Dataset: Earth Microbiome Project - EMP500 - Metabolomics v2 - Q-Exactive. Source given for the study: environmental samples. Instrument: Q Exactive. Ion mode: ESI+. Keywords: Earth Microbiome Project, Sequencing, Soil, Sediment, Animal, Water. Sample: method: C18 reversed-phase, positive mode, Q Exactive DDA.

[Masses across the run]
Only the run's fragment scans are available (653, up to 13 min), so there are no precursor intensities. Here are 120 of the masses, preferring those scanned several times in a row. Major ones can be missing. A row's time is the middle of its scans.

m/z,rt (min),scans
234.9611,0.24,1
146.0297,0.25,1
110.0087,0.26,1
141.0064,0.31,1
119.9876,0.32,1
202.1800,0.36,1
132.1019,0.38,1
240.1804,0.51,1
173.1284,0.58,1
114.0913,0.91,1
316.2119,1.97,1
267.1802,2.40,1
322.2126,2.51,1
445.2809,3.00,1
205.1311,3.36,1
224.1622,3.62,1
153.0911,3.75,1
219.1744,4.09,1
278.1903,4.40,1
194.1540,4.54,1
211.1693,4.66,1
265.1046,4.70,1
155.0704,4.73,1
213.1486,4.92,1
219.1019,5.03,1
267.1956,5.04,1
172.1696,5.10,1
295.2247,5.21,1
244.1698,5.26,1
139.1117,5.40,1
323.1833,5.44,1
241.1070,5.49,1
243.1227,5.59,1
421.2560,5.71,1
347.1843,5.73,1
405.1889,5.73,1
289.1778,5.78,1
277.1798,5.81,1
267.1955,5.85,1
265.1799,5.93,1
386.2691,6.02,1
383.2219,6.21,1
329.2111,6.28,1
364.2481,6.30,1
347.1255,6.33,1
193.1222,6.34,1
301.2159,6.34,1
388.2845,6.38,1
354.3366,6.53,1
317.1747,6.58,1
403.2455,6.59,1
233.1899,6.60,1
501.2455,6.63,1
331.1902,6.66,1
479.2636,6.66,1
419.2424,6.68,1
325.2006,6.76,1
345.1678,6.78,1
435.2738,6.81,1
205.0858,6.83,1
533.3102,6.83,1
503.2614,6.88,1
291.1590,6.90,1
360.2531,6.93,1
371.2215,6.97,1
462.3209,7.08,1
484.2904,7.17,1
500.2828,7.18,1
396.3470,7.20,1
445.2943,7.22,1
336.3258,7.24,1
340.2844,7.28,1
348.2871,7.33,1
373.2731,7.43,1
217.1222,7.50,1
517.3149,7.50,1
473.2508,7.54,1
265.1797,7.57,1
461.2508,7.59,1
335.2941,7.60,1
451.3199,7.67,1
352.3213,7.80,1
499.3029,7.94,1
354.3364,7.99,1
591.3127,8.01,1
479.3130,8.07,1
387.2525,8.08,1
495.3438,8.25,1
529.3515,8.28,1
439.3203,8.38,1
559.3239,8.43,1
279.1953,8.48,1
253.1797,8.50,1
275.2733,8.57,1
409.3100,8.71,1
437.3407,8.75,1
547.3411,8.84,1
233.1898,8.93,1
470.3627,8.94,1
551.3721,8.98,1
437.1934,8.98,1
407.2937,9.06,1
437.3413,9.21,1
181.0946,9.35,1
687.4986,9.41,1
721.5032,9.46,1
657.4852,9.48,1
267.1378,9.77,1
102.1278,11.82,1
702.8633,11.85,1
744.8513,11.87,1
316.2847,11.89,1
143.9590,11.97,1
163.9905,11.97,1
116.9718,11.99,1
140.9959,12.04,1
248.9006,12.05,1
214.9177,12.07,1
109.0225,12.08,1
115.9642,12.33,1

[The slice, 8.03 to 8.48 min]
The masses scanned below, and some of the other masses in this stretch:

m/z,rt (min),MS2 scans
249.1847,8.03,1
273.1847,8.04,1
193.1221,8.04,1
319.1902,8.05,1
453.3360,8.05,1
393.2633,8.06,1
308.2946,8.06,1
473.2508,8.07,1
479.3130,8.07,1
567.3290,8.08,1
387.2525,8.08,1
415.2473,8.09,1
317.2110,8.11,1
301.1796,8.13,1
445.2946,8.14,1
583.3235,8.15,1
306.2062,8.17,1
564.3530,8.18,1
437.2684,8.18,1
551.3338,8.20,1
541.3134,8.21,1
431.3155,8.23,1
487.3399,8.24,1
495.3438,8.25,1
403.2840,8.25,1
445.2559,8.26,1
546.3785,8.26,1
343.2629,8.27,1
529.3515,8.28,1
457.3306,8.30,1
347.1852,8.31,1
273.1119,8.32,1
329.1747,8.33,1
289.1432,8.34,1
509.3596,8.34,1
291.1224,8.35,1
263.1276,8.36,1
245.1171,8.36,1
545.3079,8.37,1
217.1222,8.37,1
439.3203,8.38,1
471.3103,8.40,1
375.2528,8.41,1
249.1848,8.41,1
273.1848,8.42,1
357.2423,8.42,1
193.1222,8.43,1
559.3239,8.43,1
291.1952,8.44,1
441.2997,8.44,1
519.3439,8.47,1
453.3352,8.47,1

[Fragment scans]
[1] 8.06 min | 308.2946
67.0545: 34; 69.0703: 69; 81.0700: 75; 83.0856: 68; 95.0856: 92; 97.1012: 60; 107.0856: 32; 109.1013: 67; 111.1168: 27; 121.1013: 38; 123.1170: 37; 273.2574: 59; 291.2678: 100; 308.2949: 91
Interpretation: Ion C20H38NO+, likely [M+H]+ of C20H37NO; structure open.
Assigned peaks: 67.0545 C5H7+; 69.0703 C5H9+; 81.0700 C6H9+; 83.0856 C6H11+; 95.0856 C7H11+; 97.1012 C7H13+; 107.0856 C8H11+; 109.1013 C8H13+; 111.1168 C8H15+; 121.1013 C9H13+; 123.1170 C9H15+; 273.2574 C20H33+ loss of H2O + NH3; 291.2678 C20H35O+ loss of NH3; 308.2949 precursor

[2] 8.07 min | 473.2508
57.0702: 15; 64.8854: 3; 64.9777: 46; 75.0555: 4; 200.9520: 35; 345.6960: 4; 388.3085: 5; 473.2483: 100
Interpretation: Small ions: 75.0555 C2H7N2O+, 57.0702 C4H9+.

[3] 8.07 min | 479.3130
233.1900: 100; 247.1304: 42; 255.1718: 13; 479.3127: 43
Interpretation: Ion formula probably C29H44NaO4+. Likely class: Steroids and steroid derivatives. This scan alone may not settle the call.
Assigned peaks: 233.1900 C16H25O+; 247.1304 C13H20NaO3+; 255.1718 C16H24NaO+; 479.3127 precursor

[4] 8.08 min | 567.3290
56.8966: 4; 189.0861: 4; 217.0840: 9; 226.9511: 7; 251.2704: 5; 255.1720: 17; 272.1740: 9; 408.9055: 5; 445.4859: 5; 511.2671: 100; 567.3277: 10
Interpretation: Losses from the precursor: C4H8 to 511.2671. Candidate ion formulas, none certain: C32H48NaO7+ 0.32.

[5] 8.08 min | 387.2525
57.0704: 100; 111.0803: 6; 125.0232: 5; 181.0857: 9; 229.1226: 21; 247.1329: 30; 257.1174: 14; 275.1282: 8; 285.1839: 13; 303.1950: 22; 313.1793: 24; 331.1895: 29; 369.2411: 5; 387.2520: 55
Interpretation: The ion is C24H35O4+.
Assigned peaks: 57.0704 C4H9+; 111.0803 C7H11O+; 125.0232 C6H5O3+; 181.0857 C10H13O3+; 229.1226 C15H17O2+; 247.1329 C15H19O3+; 257.1174 C16H17O3+; 275.1282 C16H19O4+; 285.1839 C19H25O2+; 303.1950 C19H27O3+ loss of C5H8O; 313.1793 C20H25O3+ loss of C4H10O; 331.1895 C20H27O4+ loss of C4H8; 387.2520 precursor

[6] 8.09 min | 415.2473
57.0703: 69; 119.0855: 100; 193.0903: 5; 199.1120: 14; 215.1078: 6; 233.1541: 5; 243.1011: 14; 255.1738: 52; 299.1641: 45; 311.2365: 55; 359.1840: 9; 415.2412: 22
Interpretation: Ion C25H35O5+, likely [M+H]+ of C25H34O5; structure open.
Assigned peaks: 57.0703 C4H9+; 119.0855 C9H11+; 199.1120 C14H15O+; 233.1541 C15H21O2+; 243.1011 C15H15O3+; 255.1738 C18H23O+; 299.1641 C19H23O3+; 311.2365 C22H31O+

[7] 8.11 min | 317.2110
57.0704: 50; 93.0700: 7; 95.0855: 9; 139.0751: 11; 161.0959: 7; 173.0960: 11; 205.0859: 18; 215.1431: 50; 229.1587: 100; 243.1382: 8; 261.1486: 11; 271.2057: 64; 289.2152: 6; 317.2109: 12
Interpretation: Ion C20H29O3+, likely [M+H]+ of C20H28O3; structure open.
Assigned peaks: 57.0704 C4H9+; 93.0700 C7H9+; 95.0855 C7H11+; 139.0751 C8H11O2+; 161.0959 C11H13O+; 173.0960 C12H13O+; 205.0859 C12H13O3+; 215.1431 C15H19O+; 229.1587 C16H21O+ loss of C4H8O2; 243.1382 C16H19O2+ loss of C4H10O; 261.1486 C16H21O3+ loss of C4H8; 271.2057 C19H27O+ loss of CH2O2; 289.2152 C19H29O2+ loss of CO; 317.2109 precursor

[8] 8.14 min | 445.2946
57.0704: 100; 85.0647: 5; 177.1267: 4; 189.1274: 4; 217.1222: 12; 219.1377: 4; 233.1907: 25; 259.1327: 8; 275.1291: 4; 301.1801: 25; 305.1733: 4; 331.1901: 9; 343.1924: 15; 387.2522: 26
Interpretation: Ion formula probably C27H41O5+.
Assigned peaks: 57.0704 C4H9+; 85.0647 C5H9O+; 189.1274 C13H17O+; 217.1222 C14H17O2+; 219.1377 C14H19O2+; 233.1907 C16H25O+; 259.1327 C16H19O3+; 301.1801 C19H25O3+; 331.1901 C20H27O4+; 387.2522 C24H35O4+ loss of C3H6O

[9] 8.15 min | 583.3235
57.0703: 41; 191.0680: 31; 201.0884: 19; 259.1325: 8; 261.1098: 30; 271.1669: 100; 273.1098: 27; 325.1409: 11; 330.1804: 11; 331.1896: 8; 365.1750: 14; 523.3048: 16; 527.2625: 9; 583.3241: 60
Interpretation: Ion C32H48NaO8+, likely [M+Na]+ of C32H48O8; structure open.
Assigned peaks: 57.0703 C4H9+; 191.0680 C9H12NaO3+; 201.0884 C11H14NaO2+; 259.1325 C16H19O3+; 261.1098 C13H18NaO4+; 271.1669 C16H24NaO2+; 273.1098 C14H18NaO4+; 325.1409 C18H22NaO4+; 330.1804 C18H27NaO4+•; 331.1896 C20H27O4+; 523.3048 C32H43O6+; 527.2625 C28H40NaO8+ loss of C4H8; 583.3241 precursor
Structure candidates for C32H48O8 [M+Na]+, most likely first: Dihydrocucurbitacin b, CC(=O)OC(C)(C)CCC(=O)C(C)(O)C1C(O)CC2(C)C3CC=C4C(CC(O)C(=O)C4(C)C)C3(C)C(=O)CC12C (11%); Cucurbitacin c, CC(=O)OC(C)(C)C=CC(=O)C(C)(O)C1C(O)CC2(C)C3CC=C4C(CCC(O)C4(C)C)C3(CO)C(=O)CC12C (4%); Cucurbitacin q1, CC(=O)OC(C)(C)C=CC(=O)C(C)(O)C1C(O)CC2(C)C3CC=C4C(CC(O)C(O)C4(C)C)C3(C)C(=O)CC12C (4%); other (81%)

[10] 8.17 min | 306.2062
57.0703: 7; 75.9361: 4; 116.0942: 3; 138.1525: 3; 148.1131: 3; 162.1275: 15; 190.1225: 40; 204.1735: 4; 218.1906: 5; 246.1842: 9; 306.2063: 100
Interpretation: The ion is C18H28NO3+.
Assigned peaks: 57.0703 C4H9+; 162.1275 C11H16N+; 190.1225 C12H16NO+; 218.1906 C15H24N+ loss of C3H4O3; 306.2063 precursor

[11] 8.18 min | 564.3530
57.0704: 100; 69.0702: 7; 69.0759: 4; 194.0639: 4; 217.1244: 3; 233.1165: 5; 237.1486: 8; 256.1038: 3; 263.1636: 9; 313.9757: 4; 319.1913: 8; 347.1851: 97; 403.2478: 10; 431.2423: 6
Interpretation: The ion is C31H50NO8+.
Assigned peaks: 57.0704 C4H9+; 69.0702 C5H9+; 233.1165 C14H17O3+; 237.1486 C14H21O3+; 263.1636 C16H23O3+; 319.1913 C19H27O4+; 347.1851 C20H27O5+; 403.2478 C24H35O5+; 431.2423 C25H35O6+

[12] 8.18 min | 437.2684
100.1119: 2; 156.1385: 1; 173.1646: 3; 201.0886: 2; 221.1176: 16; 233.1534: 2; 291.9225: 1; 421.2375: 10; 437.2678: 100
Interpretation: Small ions: 173.1646 C9H21N2O+, 156.1385 C9H18NO+, 100.1119 C6H14N+.

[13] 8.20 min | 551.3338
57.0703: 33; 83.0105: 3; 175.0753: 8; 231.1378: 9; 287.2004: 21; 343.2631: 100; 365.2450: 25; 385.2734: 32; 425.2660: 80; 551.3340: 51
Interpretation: Ion C32H48NaO6+, likely [M+Na]+ of C32H48O6; structure open.
Assigned peaks: 57.0703 C4H9+; 175.0753 C11H11O2+; 231.1378 C15H19O2+; 287.2004 C19H27O2+; 343.2631 C23H35O2+; 365.2450 C23H34NaO2+; 385.2734 C25H37O3+; 425.2660 C25H38NaO4+; 551.3340 precursor

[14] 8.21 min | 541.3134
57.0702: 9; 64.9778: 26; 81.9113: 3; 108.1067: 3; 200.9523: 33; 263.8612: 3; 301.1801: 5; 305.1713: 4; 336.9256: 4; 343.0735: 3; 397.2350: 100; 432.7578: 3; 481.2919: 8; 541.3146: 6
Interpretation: Ion formula probably C30H46NaO7+.
Assigned peaks: 57.0702 C4H9+; 301.1801 C19H25O3+; 397.2350 C23H34NaO4+; 481.2919 C28H42NaO5+ loss of C2H4O2; 541.3146 precursor

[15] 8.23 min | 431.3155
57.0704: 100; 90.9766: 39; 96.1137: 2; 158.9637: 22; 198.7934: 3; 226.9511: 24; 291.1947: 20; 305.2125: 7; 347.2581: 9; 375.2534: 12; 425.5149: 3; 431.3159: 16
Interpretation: The ion is C27H43O4+. This scan alone may not settle the call.
Assigned peaks: 57.0704 C4H9+; 291.1947 C18H27O3+; 347.2581 C22H35O3+ loss of C5H8O; 375.2534 C23H35O4+ loss of C4H8; 431.3159 precursor

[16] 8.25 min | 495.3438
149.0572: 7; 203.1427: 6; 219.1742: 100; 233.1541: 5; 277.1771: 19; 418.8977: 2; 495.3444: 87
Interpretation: Candidate ion formulas, none certain: C30H48NaO4+ 0.09.

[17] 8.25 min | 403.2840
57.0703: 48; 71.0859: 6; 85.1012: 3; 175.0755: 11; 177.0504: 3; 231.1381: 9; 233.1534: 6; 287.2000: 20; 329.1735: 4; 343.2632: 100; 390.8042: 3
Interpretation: Ion formula probably C25H39O4+.
Assigned peaks: 57.0703 C4H9+; 71.0859 C5H11+; 175.0755 C11H11O2+; 231.1381 C15H19O2+; 233.1534 C15H21O2+; 287.2000 C19H27O2+; 343.2632 C23H35O2+ loss of C2H4O2

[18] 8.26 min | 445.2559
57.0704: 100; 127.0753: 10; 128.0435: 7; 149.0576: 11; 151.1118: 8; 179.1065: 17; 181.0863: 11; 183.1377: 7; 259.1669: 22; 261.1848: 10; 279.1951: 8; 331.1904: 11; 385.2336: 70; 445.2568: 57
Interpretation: Ion C24H38NaO6+, likely [M+Na]+ of C24H38O6; structure open.
Assigned peaks: 57.0704 C4H9+; 127.0753 C7H11O2+; 149.0576 C7H10NaO2+; 151.1118 C10H15O+; 179.1065 C11H15O2+; 181.0863 C10H13O3+; 183.1377 C11H19O2+; 259.1669 C15H24NaO2+; 261.1848 C17H25O2+; 279.1951 C17H27O3+; 331.1904 C20H27O4+; 445.2568 precursor

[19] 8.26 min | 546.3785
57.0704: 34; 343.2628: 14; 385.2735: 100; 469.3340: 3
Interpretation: Elutes with scan 13, and the two masses fit one molecule, C32H48O6, as [M+Na]+ there and [M+NH4]+ here. So this ion is probably C32H52NO6+.
Assigned peaks: 57.0704 C4H9+; 343.2628 C23H35O2+; 385.2735 C25H37O3+

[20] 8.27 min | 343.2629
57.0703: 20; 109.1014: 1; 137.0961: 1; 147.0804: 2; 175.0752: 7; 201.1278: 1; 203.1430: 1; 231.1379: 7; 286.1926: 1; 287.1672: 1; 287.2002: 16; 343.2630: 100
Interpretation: The ion is C23H35O2+.
Assigned peaks: 57.0703 C4H9+; 147.0804 C10H11O+; 175.0752 C11H11O2+; 203.1430 C14H19O+; 231.1379 C15H19O2+; 287.2002 C19H27O2+ loss of C4H8; 343.2630 precursor

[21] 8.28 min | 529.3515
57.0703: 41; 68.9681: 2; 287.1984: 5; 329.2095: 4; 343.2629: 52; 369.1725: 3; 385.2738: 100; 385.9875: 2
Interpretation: Comes out with scan 13, and together they fit one molecule, C32H48O6, as [M+Na]+ there and [M+H]+ here. The ion is then C32H49O6+.
Assigned peaks: 57.0703 C4H9+; 343.2629 C23H35O2+; 385.2738 C25H37O3+

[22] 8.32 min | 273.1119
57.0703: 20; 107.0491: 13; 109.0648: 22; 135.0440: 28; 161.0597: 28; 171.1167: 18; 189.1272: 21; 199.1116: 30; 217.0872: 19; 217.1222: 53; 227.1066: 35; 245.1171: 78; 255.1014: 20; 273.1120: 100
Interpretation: The ion is C16H17O4+.
Assigned peaks: 57.0703 C4H9+; 107.0491 C7H7O+; 109.0648 C7H9O+; 135.0440 C8H7O2+; 161.0597 C10H9O2+; 171.1167 C13H15+; 189.1272 C13H17O+ loss of C3O3; 199.1116 C14H15O+ loss of C2H2O3; 217.1222 C14H17O2+ loss of C2O2; 227.1066 C15H15O2+ loss of CH2O2; 245.1171 C15H17O3+ loss of CO; 255.1014 C16H15O3+ loss of H2O; 273.1120 precursor

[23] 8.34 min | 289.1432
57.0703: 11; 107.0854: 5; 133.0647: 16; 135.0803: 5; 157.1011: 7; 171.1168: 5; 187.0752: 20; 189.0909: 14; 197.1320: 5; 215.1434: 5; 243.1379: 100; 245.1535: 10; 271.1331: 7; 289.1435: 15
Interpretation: The ion is C17H21O4+.
Assigned peaks: 57.0703 C4H9+; 107.0854 C8H11+; 133.0647 C9H9O+; 135.0803 C9H11O+; 157.1011 C12H13+; 171.1168 C13H15+; 187.0752 C12H11O2+; 189.0909 C12H13O2+; 197.1320 C15H17+ loss of C2H4O4; 215.1434 C15H19O+ loss of C2H2O3; 243.1379 C16H19O2+ loss of CH2O2; 245.1535 C16H21O2+ loss of CO2; 271.1331 C17H19O3+ loss of H2O; 289.1435 precursor

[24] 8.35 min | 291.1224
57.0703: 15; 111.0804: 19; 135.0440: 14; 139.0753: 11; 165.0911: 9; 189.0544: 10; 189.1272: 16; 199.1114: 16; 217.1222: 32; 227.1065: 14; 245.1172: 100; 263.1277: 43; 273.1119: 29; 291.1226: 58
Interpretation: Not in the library, but it fragments like 8,9-epoxy-14-oxo-germacra-1,10E,4,5Z,7,11-trienolide (C=C1C(=O)OC2C=C(C)CCC=C(C=O)C3OC3C12) offset by +30.0106 = +CH2O. (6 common, 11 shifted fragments) Likely C16H18O5, observed as [M+H]+. The scaffold is a hypothesis.
Assigned peaks: 111.0804 C7H11O+; 189.0544 C11H9O3+; 189.1272 C13H17O+; 199.1114 C14H15O+ loss of C2H4O4; 217.1222 C14H17O2+ loss of C2H2O3; 227.1065 C15H15O2+ loss of CH2O2 + H2O; 245.1172 C15H17O3+ loss of CH2O2; 263.1277 C15H19O4+ loss of CO; 273.1119 C16H17O4+ loss of H2O; 291.1226 precursor

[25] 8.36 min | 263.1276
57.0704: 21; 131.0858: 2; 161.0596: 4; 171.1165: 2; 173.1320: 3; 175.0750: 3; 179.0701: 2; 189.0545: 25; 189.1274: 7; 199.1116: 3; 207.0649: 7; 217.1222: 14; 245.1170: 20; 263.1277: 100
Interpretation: The ion is C15H19O4+.
Assigned peaks: 57.0704 C4H9+; 131.0858 C10H11+; 161.0596 C10H9O2+; 171.1165 C13H15+ loss of C2H4O4; 173.1320 C13H17+ loss of C2H2O4; 175.0750 C11H11O2+ loss of C4H8O2; 179.0701 C10H11O3+ loss of C5H8O; 189.0545 C11H9O3+ loss of C4H10O; 189.1274 C13H17O+ loss of C2H2O3; 199.1116 C14H15O+ loss of CH2O2 + H2O; 207.0649 C11H11O4+ loss of C4H8; 217.1222 C14H17O2+ loss of CH2O2; 245.1170 C15H17O3+ loss of H2O; 263.1277 precursor

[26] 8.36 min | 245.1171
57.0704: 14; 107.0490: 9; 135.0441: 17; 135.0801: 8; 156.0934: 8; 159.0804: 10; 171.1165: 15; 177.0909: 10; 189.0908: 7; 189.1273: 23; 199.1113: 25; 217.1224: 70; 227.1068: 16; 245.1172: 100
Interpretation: The ion is C15H17O3+.
Assigned peaks: 57.0704 C4H9+; 107.0490 C7H7O+; 135.0441 C8H7O2+; 135.0801 C9H11O+; 156.0934 C12H12+•; 159.0804 C11H11O+ loss of C4H6O2; 171.1165 C13H15+ loss of C2H2O3; 177.0909 C11H13O2+ loss of C4H4O; 189.0908 C12H13O2+ loss of C3H4O; 189.1273 C13H17O+ loss of C2O2; 199.1113 C14H15O+ loss of CH2O2; 217.1224 C14H17O2+ loss of CO; 227.1068 C15H15O2+ loss of H2O; 245.1172 precursor

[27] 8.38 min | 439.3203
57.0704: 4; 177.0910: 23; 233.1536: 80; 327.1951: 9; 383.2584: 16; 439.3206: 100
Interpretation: The ion is C29H43O3+.
Assigned peaks: 57.0704 C4H9+; 177.0910 C11H13O2+; 233.1536 C15H21O2+; 327.1951 C21H27O3+; 383.2584 C25H35O3+ loss of C4H8; 439.3206 precursor

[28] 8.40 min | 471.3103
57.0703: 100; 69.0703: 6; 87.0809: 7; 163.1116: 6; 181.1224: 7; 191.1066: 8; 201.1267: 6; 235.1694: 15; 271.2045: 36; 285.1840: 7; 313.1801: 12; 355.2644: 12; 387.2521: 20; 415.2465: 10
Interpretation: The ion is C29H43O5+.
Assigned peaks: 57.0703 C4H9+; 69.0703 C5H9+; 87.0809 C5H11O+; 163.1116 C11H15O+; 181.1224 C11H17O2+; 191.1066 C12H15O2+; 201.1267 C14H17O+; 235.1694 C15H23O2+; 285.1840 C19H25O2+; 313.1801 C20H25O3+; 387.2521 C24H35O4+ loss of C5H8O

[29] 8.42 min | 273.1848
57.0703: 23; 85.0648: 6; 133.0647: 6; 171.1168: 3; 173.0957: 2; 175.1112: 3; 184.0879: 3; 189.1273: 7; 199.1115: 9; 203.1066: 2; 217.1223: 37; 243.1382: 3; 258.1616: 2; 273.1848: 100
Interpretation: The ion is C18H25O2+.
Assigned peaks: 57.0703 C4H9+; 85.0648 C5H9O+; 133.0647 C9H9O+; 171.1168 C13H15+; 173.0957 C12H13O+; 175.1112 C12H15O+ loss of C6H10O; 189.1273 C13H17O+ loss of C5H8O; 199.1115 C14H15O+ loss of C4H10O; 203.1066 C13H15O2+ loss of C5H10; 217.1223 C14H17O2+ loss of C4H8; 243.1382 C16H19O2+ loss of C2H6; 273.1848 precursor

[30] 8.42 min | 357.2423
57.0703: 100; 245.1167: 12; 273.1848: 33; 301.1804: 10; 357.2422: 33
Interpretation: The ion is C23H33O3+.
Assigned peaks: 57.0703 C4H9+; 245.1167 C15H17O3+; 273.1848 C18H25O2+ loss of C5H8O; 301.1804 C19H25O3+ loss of C4H8; 357.2422 precursor

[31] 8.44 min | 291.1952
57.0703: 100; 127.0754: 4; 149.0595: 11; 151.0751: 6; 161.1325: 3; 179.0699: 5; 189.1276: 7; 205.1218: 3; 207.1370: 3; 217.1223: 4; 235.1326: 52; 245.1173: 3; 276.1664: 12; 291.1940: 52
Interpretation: The ion is C18H27O3+.
Assigned peaks: 57.0703 C4H9+; 149.0595 C9H9O2+; 151.0751 C9H11O2+; 179.0699 C10H11O3+; 189.1276 C13H17O+; 217.1223 C14H17O2+ loss of C4H10O; 235.1326 C14H19O3+ loss of C4H8; 291.1940 precursor

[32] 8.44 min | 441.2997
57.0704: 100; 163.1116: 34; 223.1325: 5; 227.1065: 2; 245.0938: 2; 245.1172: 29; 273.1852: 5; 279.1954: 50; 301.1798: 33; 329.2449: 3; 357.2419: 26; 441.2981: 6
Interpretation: Ion formula probably C28H41O4+.
Assigned peaks: 57.0704 C4H9+; 163.1116 C11H15O+; 223.1325 C13H19O3+; 245.1172 C15H17O3+; 273.1852 C18H25O2+; 279.1954 C17H27O3+; 301.1798 C19H25O3+; 357.2419 C23H33O3+ loss of C5H8O; 441.2981 precursor

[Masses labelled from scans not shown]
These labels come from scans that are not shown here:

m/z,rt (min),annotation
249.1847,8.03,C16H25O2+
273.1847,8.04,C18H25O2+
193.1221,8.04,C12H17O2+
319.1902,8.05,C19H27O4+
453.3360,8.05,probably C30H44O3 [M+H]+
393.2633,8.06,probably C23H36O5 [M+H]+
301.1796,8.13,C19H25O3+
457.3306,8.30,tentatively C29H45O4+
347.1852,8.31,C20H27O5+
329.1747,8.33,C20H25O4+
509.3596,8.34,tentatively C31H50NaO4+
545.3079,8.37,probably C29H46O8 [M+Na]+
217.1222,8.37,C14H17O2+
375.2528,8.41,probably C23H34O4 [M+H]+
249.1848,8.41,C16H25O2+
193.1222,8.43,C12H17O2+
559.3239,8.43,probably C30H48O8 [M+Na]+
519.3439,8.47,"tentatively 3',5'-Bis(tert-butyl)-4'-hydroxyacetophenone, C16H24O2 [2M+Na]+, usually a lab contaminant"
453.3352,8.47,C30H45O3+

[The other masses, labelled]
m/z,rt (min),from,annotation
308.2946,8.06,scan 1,probably C20H37NO [M+H]+
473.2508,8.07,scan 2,unassigned
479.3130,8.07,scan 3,tentatively C29H44NaO4+
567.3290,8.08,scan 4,unassigned
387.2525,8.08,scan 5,C24H35O4+
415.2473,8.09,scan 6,probably C25H34O5 [M+H]+
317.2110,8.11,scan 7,probably C20H28O3 [M+H]+
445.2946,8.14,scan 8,tentatively C27H41O5+
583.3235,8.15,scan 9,probably C32H48O8 [M+Na]+
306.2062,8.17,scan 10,C18H28NO3+
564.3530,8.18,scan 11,C31H50NO8+
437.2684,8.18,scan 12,unassigned
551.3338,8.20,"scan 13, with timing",probably [M+Na]+ of the molecule that gives 529.3515 (C32H48O6)
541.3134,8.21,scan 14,tentatively C30H46NaO7+
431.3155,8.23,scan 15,probably C27H43O4+
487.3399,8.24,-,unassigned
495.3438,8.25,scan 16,unassigned
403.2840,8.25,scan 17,tentatively C25H39O4+
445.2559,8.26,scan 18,probably C24H38O6 [M+Na]+
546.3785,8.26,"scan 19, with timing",probably [M+NH4]+ of the molecule that gives 529.3515 (C32H48O6)
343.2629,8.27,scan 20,C23H35O2+
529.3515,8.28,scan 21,probably C32H48O6 [M+H]+
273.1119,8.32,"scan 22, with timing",probably [M+H-H2O]+ of the molecule that gives 291.1224 (C16H18O5)
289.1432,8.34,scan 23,C17H21O4+
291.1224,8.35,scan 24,probably C16H18O5 [M+H]+
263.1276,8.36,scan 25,C15H19O4+
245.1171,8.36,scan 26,C15H17O3+
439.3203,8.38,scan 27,C29H43O3+
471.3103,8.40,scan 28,C29H43O5+
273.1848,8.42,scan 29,C18H25O2+
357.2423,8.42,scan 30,C23H33O3+
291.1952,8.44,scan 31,C18H27O3+
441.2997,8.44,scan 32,tentatively C28H41O4+

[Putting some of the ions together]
- At 8.28 min, 3 masses probably come from one molecule, C32H48O6: 529.3515 [M+H]+, 551.3338 [M+Na]+ and 546.3785 [M+NH4]+.
- At 8.35 min, 2 masses probably come from one molecule, C16H18O5: 291.1224 [M+H]+ and 273.1119 [M+H-H2O]+.